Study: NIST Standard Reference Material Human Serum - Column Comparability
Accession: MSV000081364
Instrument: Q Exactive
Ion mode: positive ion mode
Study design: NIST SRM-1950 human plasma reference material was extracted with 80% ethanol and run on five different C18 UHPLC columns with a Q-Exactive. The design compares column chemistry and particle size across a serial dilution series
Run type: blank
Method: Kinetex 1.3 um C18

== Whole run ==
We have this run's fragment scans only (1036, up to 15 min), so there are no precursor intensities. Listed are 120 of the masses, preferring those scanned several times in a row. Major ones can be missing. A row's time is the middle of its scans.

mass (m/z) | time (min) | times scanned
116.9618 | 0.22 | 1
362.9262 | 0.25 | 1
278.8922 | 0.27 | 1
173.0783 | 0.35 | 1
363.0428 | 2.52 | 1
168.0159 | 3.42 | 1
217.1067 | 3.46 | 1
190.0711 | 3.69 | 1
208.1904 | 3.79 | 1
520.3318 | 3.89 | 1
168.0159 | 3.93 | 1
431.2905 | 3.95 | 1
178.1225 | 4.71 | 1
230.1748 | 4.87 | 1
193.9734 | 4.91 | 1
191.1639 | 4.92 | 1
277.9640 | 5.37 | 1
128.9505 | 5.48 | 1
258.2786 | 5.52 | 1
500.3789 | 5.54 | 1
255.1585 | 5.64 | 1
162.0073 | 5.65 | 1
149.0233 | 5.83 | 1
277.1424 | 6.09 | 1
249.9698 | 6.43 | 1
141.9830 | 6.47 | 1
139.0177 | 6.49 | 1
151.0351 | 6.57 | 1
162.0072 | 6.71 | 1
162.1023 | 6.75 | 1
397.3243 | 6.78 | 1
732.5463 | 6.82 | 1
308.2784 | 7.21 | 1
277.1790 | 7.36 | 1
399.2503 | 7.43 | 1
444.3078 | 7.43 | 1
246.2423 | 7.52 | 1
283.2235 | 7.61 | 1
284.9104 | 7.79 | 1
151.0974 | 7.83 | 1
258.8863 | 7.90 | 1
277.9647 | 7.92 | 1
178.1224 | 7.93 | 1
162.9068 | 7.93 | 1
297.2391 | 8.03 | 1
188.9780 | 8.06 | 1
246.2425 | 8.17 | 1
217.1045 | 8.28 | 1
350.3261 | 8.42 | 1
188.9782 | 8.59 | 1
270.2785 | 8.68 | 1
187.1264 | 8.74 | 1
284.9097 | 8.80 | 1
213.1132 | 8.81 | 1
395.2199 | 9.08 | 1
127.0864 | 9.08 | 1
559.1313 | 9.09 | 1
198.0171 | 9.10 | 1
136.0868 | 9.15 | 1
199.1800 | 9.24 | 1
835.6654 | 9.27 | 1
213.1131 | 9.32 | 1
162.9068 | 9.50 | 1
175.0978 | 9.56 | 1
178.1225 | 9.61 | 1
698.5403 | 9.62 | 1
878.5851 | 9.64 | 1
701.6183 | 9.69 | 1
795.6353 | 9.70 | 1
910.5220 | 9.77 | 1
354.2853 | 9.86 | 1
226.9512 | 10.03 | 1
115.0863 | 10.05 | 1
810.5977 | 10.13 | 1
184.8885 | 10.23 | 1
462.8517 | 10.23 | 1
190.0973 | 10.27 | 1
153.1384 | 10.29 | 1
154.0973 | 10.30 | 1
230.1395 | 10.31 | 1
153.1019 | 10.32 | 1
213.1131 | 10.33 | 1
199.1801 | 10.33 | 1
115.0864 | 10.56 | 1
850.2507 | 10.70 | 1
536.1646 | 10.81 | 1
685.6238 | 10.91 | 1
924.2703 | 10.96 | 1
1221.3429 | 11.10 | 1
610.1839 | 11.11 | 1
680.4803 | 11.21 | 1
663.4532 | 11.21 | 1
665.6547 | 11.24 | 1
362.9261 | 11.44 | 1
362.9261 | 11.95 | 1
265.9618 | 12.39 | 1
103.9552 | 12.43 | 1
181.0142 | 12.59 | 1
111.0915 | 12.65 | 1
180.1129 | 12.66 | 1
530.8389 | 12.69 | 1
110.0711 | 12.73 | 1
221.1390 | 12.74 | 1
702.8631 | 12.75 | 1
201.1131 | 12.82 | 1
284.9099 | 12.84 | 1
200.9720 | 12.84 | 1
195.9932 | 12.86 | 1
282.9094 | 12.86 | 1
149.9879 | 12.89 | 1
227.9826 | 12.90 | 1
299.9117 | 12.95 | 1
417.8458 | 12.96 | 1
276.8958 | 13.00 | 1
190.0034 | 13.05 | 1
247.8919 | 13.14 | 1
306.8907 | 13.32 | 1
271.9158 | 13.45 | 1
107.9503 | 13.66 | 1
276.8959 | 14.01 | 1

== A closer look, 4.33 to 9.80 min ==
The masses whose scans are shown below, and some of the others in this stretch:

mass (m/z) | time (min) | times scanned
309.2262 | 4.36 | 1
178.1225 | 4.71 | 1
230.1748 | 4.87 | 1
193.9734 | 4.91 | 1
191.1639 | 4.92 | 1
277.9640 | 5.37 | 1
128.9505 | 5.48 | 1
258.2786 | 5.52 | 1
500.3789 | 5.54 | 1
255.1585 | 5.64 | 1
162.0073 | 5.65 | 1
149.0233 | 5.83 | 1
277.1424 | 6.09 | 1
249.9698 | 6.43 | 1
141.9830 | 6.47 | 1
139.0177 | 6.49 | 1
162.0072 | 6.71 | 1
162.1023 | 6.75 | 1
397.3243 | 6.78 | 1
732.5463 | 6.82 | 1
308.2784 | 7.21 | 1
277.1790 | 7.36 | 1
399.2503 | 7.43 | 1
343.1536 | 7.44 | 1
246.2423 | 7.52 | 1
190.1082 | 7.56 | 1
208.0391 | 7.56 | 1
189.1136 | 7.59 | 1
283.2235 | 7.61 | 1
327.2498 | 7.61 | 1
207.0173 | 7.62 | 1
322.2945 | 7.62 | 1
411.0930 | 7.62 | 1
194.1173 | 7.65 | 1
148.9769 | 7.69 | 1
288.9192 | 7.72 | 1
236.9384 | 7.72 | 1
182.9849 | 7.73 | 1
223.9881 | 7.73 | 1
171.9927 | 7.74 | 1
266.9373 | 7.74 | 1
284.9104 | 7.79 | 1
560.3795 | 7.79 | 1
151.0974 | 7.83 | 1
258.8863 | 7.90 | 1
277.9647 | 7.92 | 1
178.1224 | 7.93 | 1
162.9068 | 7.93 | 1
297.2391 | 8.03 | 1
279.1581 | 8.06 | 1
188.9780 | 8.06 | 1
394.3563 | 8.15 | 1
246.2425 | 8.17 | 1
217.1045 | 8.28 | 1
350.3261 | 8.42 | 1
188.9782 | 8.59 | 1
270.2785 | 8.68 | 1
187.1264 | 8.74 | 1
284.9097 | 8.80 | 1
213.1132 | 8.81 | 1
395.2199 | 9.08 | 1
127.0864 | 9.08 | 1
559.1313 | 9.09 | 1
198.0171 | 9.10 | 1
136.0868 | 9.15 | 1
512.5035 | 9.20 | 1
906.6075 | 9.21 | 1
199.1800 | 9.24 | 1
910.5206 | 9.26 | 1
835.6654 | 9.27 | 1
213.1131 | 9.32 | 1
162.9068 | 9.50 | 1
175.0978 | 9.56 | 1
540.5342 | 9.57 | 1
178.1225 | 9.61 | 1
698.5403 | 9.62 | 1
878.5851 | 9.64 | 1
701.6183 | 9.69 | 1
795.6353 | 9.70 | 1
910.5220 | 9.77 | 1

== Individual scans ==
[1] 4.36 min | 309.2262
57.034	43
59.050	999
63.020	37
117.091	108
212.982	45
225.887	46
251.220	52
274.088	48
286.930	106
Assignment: C15H33O6+; most likely C15H32O6 as [M+H]+. No structure assigned. Class: Organooxygen compounds.
Assigned peaks: 57.034 = C3H5O+; 59.050 = C3H7O+; 117.091 = C6H13O2+ (loss of C9H20O4)
Structure candidates for C15H32O6 [M+H]+, most likely first: PPG (5), CC(O)COC(C)COC(C)COC(C)COC(C)CO, p=0.28; CC(O)COCC(C)OC(C)COCC(C)OC(C)CO, p=0.08; CC(O)COC(C)COCC(C)OCC(C)OCC(C)O, p=0.04; OCCCOCCCOCCCOCCCOCCCO, p=0.03; none of these, p=0.57

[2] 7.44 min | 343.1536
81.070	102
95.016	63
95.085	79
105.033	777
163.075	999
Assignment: Ion formula C20H23O5+; adduct and structure open.
Assigned peaks: 81.070 = C6H9+; 95.085 = C7H11+; 105.033 = C7H5O+; 163.075 = C10H11O2+ (loss of C10H12O3)

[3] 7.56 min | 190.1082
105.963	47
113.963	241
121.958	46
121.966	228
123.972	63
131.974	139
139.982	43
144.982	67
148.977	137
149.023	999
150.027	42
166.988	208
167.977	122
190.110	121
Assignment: Ion formula probably C9H12N5+. The call may need more than this one scan. Much of the strong signal is not assigned to this ion.

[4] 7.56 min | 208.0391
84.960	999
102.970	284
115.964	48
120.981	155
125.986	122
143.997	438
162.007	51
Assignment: Probably not a sample metabolite as such: calcium adduct ion, CaC7H10N3O2+.

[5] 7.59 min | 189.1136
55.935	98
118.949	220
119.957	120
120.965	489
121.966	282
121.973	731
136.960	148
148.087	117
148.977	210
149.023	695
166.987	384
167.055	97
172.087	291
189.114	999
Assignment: Reads as inorganic or metal-containing ion.

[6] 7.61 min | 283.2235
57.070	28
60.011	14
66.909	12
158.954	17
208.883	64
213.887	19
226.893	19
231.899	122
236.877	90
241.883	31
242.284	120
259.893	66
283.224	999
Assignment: Ion formula probably C15H32NaO3+. This ion alone may not settle the call.

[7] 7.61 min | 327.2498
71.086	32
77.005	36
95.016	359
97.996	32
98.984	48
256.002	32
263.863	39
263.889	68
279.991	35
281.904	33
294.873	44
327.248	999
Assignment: Ion formula C17H36NaO4+; adduct and structure open. This ion alone may not settle the call.

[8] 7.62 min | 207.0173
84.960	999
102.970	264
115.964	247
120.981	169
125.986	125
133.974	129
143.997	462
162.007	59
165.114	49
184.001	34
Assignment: Reads as inorganic or metal-containing ion.

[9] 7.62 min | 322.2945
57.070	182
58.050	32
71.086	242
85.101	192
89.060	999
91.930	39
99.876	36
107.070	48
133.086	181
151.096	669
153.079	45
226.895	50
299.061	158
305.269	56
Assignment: Likely 2-[2-(2-undecoxyethoxy)ethoxy]ethanol, CCCCCCCCCCCOCCOCCOCCO or a close isomer (C17H36O4, [M+NH4]+). Class: Organooxygen compounds.
Assigned peaks: 57.070 = C4H9+; 71.086 = C5H11+; 85.101 = C6H13+; 107.070 = C4H11O3+; 151.096 = C6H15O4+ (loss of C11H25N); 305.269 = C17H37O4+ (loss of NH3)

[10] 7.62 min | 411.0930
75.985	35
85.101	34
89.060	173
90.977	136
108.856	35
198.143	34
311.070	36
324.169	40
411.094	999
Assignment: Unassigned.

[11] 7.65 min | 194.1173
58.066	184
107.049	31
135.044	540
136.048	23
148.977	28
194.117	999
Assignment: C11H16NO2+; most likely C11H16NO2 as [M]+. No structure assigned.
Assigned peaks: 58.066 = C3H8N+ (loss of C8H8O2); 107.049 = C7H7O+ (loss of C4H9NO); 135.044 = C8H7O2+ (loss of C3H9N); 194.117 = precursor
Structure candidates for C11H16NO2 [M]+, most likely first: (4-carboxyphenyl)methyl-trimethylazanium, C[N+](C)(C)Cc1ccc(C(=O)O)cc1, p=0.56; (3-carboxyphenyl)methyl-trimethylazanium, C[N+](C)(C)Cc1cccc(C(=O)O)c1, p=0.06; none of these, p=0.38

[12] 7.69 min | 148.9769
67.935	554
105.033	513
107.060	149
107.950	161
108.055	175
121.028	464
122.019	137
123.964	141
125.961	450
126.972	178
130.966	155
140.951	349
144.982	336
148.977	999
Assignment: Reads as inorganic or metal-containing ion.

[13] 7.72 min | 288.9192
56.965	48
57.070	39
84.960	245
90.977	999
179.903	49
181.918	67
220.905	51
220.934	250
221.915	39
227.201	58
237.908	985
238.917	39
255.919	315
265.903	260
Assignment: Reads as inorganic or metal-containing ion.

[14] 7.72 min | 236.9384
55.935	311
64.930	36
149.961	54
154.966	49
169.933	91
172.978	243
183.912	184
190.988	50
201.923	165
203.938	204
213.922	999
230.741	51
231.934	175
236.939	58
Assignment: Reads as inorganic or metal-containing ion.

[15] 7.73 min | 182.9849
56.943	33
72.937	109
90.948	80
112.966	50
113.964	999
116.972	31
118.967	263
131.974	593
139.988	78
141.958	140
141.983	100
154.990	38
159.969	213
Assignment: Reads as inorganic or metal-containing ion.

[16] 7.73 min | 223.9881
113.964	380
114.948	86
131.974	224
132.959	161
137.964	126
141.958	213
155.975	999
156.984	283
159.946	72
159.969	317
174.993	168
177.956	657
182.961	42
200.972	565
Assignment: Reads as inorganic or metal-containing ion.

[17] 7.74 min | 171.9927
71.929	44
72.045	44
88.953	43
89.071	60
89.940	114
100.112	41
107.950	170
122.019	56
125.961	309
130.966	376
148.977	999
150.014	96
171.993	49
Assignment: Reads as inorganic or metal-containing ion.

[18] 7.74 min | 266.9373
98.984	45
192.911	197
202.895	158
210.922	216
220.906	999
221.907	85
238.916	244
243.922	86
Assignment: Reads as inorganic or metal-containing ion.

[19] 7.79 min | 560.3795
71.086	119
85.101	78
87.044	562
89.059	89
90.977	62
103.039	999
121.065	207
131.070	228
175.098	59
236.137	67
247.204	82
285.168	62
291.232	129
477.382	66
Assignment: C29H54NO9+; most likely C29H50O9 as [M+NH4]+. No structure assigned. Class: Phenol ethers.
Assigned peaks: 71.086 = C5H11+; 85.101 = C6H13+; 87.044 = C4H7O2+; 89.059 = C4H9O2+; 103.039 = C4H7O3+; 121.065 = C8H9O+; 131.070 = C6H11O3+; 247.204 = C17H27O+; 285.168 = C15H25O5+; 291.232 = C19H31O2+
Structure candidates for C29H50O9 [M+NH4]+, most likely first: CCCCCCCCCc1ccc(OCCOCCOCCOCCOCCOCCOCC(=O)O)cc1, p=0.53; CCC(C)CCC(CC)c1ccc(OCCOCCOCCOCCOCCOCCOCC(=O)O)cc1, p=0.03; none of these, p=0.44

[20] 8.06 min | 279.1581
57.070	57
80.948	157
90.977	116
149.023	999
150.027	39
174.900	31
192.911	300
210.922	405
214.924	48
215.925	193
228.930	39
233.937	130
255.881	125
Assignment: C16H23O4+; most likely C16H22O4 as [M+H]+. No structure assigned. Much of the strong signal is not assigned to this ion.

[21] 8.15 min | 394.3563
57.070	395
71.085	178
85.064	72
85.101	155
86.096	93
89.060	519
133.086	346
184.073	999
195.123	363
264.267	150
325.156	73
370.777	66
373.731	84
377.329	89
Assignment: Not annotated.

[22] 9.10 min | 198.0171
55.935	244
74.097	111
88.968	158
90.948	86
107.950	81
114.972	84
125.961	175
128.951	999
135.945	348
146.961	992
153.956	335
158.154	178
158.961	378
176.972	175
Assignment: Reads as inorganic or metal-containing ion.

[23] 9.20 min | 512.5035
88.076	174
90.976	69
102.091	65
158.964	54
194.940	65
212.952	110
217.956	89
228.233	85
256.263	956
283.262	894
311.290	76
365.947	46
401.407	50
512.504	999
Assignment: Ion formula C32H66NO3+; adduct and structure open.
Assigned peaks: 88.076 = C4H10NO+; 102.091 = C5H12NO+; 228.233 = C14H30NO+; 256.263 = C16H34NO+; 283.262 = C18H35O2+; 512.504 = precursor

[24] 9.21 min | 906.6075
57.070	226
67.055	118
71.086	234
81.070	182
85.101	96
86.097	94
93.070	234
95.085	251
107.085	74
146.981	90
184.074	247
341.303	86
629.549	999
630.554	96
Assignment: Ion formula C47H89NO13P+; adduct and structure open. Class: Glycerophospholipids.
Assigned peaks: 57.070 = C4H9+; 67.055 = C5H7+; 71.086 = C5H11+; 81.070 = C6H9+; 85.101 = C6H13+; 93.070 = C7H9+; 95.085 = C7H11+; 107.085 = C8H11+; 184.074 = C5H15NO4P+; 341.303 = C21H41O3+; 629.549 = C41H73O4+

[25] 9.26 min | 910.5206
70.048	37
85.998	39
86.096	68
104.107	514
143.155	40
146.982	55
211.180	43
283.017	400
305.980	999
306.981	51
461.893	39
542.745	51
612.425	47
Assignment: No confident match or formula.

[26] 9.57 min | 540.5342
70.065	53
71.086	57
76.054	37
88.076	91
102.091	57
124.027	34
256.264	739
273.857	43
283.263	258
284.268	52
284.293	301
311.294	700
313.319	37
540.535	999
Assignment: Ion formula C34H70NO3+; adduct and structure open.
Assigned peaks: 70.065 = C4H8N+; 71.086 = C5H11+; 88.076 = C4H10NO+; 102.091 = C5H12NO+; 256.264 = C16H34NO+; 283.263 = C18H35O2+; 311.294 = C20H39O2+; 540.535 = precursor

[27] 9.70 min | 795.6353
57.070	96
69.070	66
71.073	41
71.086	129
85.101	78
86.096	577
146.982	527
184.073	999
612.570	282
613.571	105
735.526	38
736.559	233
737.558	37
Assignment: Ion formula C44H89N2NaO6P+; adduct and structure open.
Assigned peaks: 57.070 = C4H9+; 69.070 = C5H9+; 71.086 = C5H11+; 85.101 = C6H13+; 86.096 = C5H12N+; 146.982 = C2H5NaO4P+; 736.559 = C41H80NNaO6P+ (loss of C3H9N)

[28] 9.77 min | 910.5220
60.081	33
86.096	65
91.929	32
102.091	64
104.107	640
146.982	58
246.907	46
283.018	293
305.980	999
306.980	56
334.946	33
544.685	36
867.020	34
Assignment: Not annotated.

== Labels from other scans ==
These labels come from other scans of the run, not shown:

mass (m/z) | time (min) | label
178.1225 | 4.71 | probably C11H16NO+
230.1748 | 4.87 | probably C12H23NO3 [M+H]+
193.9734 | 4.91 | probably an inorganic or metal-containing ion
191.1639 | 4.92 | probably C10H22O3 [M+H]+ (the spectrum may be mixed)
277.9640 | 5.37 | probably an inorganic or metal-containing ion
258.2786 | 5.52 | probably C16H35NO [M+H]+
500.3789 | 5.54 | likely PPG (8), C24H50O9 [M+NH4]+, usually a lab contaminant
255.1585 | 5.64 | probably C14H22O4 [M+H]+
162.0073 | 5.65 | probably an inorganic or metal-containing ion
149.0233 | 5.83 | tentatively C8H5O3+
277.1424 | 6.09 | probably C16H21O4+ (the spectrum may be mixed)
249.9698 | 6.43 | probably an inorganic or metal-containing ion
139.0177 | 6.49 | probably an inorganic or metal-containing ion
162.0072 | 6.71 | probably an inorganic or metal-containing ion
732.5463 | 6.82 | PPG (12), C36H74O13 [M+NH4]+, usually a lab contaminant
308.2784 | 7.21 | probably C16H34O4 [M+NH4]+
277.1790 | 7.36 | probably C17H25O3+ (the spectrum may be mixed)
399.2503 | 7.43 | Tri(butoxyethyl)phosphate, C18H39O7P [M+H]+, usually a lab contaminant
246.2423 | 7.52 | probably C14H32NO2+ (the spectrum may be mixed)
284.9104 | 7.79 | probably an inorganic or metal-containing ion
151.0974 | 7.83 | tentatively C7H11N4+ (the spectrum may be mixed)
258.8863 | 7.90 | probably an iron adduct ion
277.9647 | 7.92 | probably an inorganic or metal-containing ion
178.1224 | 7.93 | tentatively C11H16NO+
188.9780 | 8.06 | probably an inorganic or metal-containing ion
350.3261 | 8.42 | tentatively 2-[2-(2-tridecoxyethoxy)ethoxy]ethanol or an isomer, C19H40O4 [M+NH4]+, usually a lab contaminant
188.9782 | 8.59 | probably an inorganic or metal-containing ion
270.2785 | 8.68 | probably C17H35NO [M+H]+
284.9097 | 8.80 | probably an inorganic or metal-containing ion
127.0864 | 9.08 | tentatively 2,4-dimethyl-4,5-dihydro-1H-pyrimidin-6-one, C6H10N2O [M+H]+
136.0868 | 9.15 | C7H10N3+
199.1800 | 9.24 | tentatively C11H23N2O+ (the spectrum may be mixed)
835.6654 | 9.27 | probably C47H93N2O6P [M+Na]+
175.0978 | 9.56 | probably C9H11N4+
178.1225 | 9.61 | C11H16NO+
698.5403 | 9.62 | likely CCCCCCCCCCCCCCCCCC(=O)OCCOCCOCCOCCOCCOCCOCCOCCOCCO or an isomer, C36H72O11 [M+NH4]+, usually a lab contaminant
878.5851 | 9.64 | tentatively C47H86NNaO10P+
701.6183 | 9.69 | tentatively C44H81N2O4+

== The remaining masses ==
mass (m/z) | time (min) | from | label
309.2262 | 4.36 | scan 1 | probably C15H32O6 [M+H]+
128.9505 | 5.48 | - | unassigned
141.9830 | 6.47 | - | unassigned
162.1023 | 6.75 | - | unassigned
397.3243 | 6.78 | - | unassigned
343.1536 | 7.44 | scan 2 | C20H23O5+
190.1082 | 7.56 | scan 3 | tentatively C9H12N5+ (the spectrum may be mixed)
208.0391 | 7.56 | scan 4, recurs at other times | probably a calcium adduct ion (perhaps background, or a peak's tail)
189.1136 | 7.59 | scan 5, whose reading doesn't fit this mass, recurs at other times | unassigned (perhaps background, or a peak's tail)
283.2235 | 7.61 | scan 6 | tentatively C15H32NaO3+
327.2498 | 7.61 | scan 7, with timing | probably [M+Na]+ of the molecule that gives 322.2945 (likely 2-[2-(2-undecoxyethoxy)ethoxy]ethanol or an isomer), usually a lab contaminant
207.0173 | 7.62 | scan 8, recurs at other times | probably an inorganic or metal-containing ion (perhaps background, or a peak's tail)
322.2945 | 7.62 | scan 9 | likely 2-[2-(2-undecoxyethoxy)ethoxy]ethanol or an isomer, C17H36O4 [M+NH4]+, usually a lab contaminant
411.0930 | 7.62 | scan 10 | unassigned
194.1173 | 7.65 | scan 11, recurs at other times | probably C11H16NO2 [M]+ (perhaps background, or a peak's tail)
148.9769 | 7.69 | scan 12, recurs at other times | probably an inorganic or metal-containing ion (perhaps background, or a peak's tail)
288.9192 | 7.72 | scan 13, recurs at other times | probably an inorganic or metal-containing ion (perhaps background, or a peak's tail)
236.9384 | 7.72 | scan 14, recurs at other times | probably an inorganic or metal-containing ion (perhaps background, or a peak's tail)
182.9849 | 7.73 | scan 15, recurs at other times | probably an inorganic or metal-containing ion (perhaps background, or a peak's tail)
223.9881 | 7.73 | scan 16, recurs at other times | probably an inorganic or metal-containing ion (perhaps background, or a peak's tail)
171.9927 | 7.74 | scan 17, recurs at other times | probably an inorganic or metal-containing ion (perhaps background, or a peak's tail)
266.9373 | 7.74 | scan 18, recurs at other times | probably an inorganic or metal-containing ion (perhaps background, or a peak's tail)
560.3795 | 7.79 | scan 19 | probably C29H50O9 [M+NH4]+
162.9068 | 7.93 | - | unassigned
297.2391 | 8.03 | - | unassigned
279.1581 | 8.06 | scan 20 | probably C16H22O4 [M+H]+ (the spectrum may be mixed)
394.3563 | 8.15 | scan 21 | unassigned
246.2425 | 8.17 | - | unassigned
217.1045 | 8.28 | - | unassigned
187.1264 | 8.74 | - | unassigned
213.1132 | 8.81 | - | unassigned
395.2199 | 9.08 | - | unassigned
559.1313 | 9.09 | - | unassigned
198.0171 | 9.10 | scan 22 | probably an inorganic or metal-containing ion
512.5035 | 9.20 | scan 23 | C32H66NO3+
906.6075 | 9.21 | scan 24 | C47H89NO13P+
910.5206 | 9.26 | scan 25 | unassigned
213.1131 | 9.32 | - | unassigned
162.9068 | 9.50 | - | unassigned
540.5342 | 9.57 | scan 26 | C34H70NO3+
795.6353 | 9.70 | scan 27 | C44H89N2NaO6P+
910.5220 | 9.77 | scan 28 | unassigned

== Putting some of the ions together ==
- At 7.62 min, 2 masses probably come from one molecule, likely 2-[2-(2-undecoxyethoxy)ethoxy]ethanol or an isomer (C17H36O4), usually a lab contaminant: 322.2945 [M+NH4]+ and 327.2498 [M+Na]+.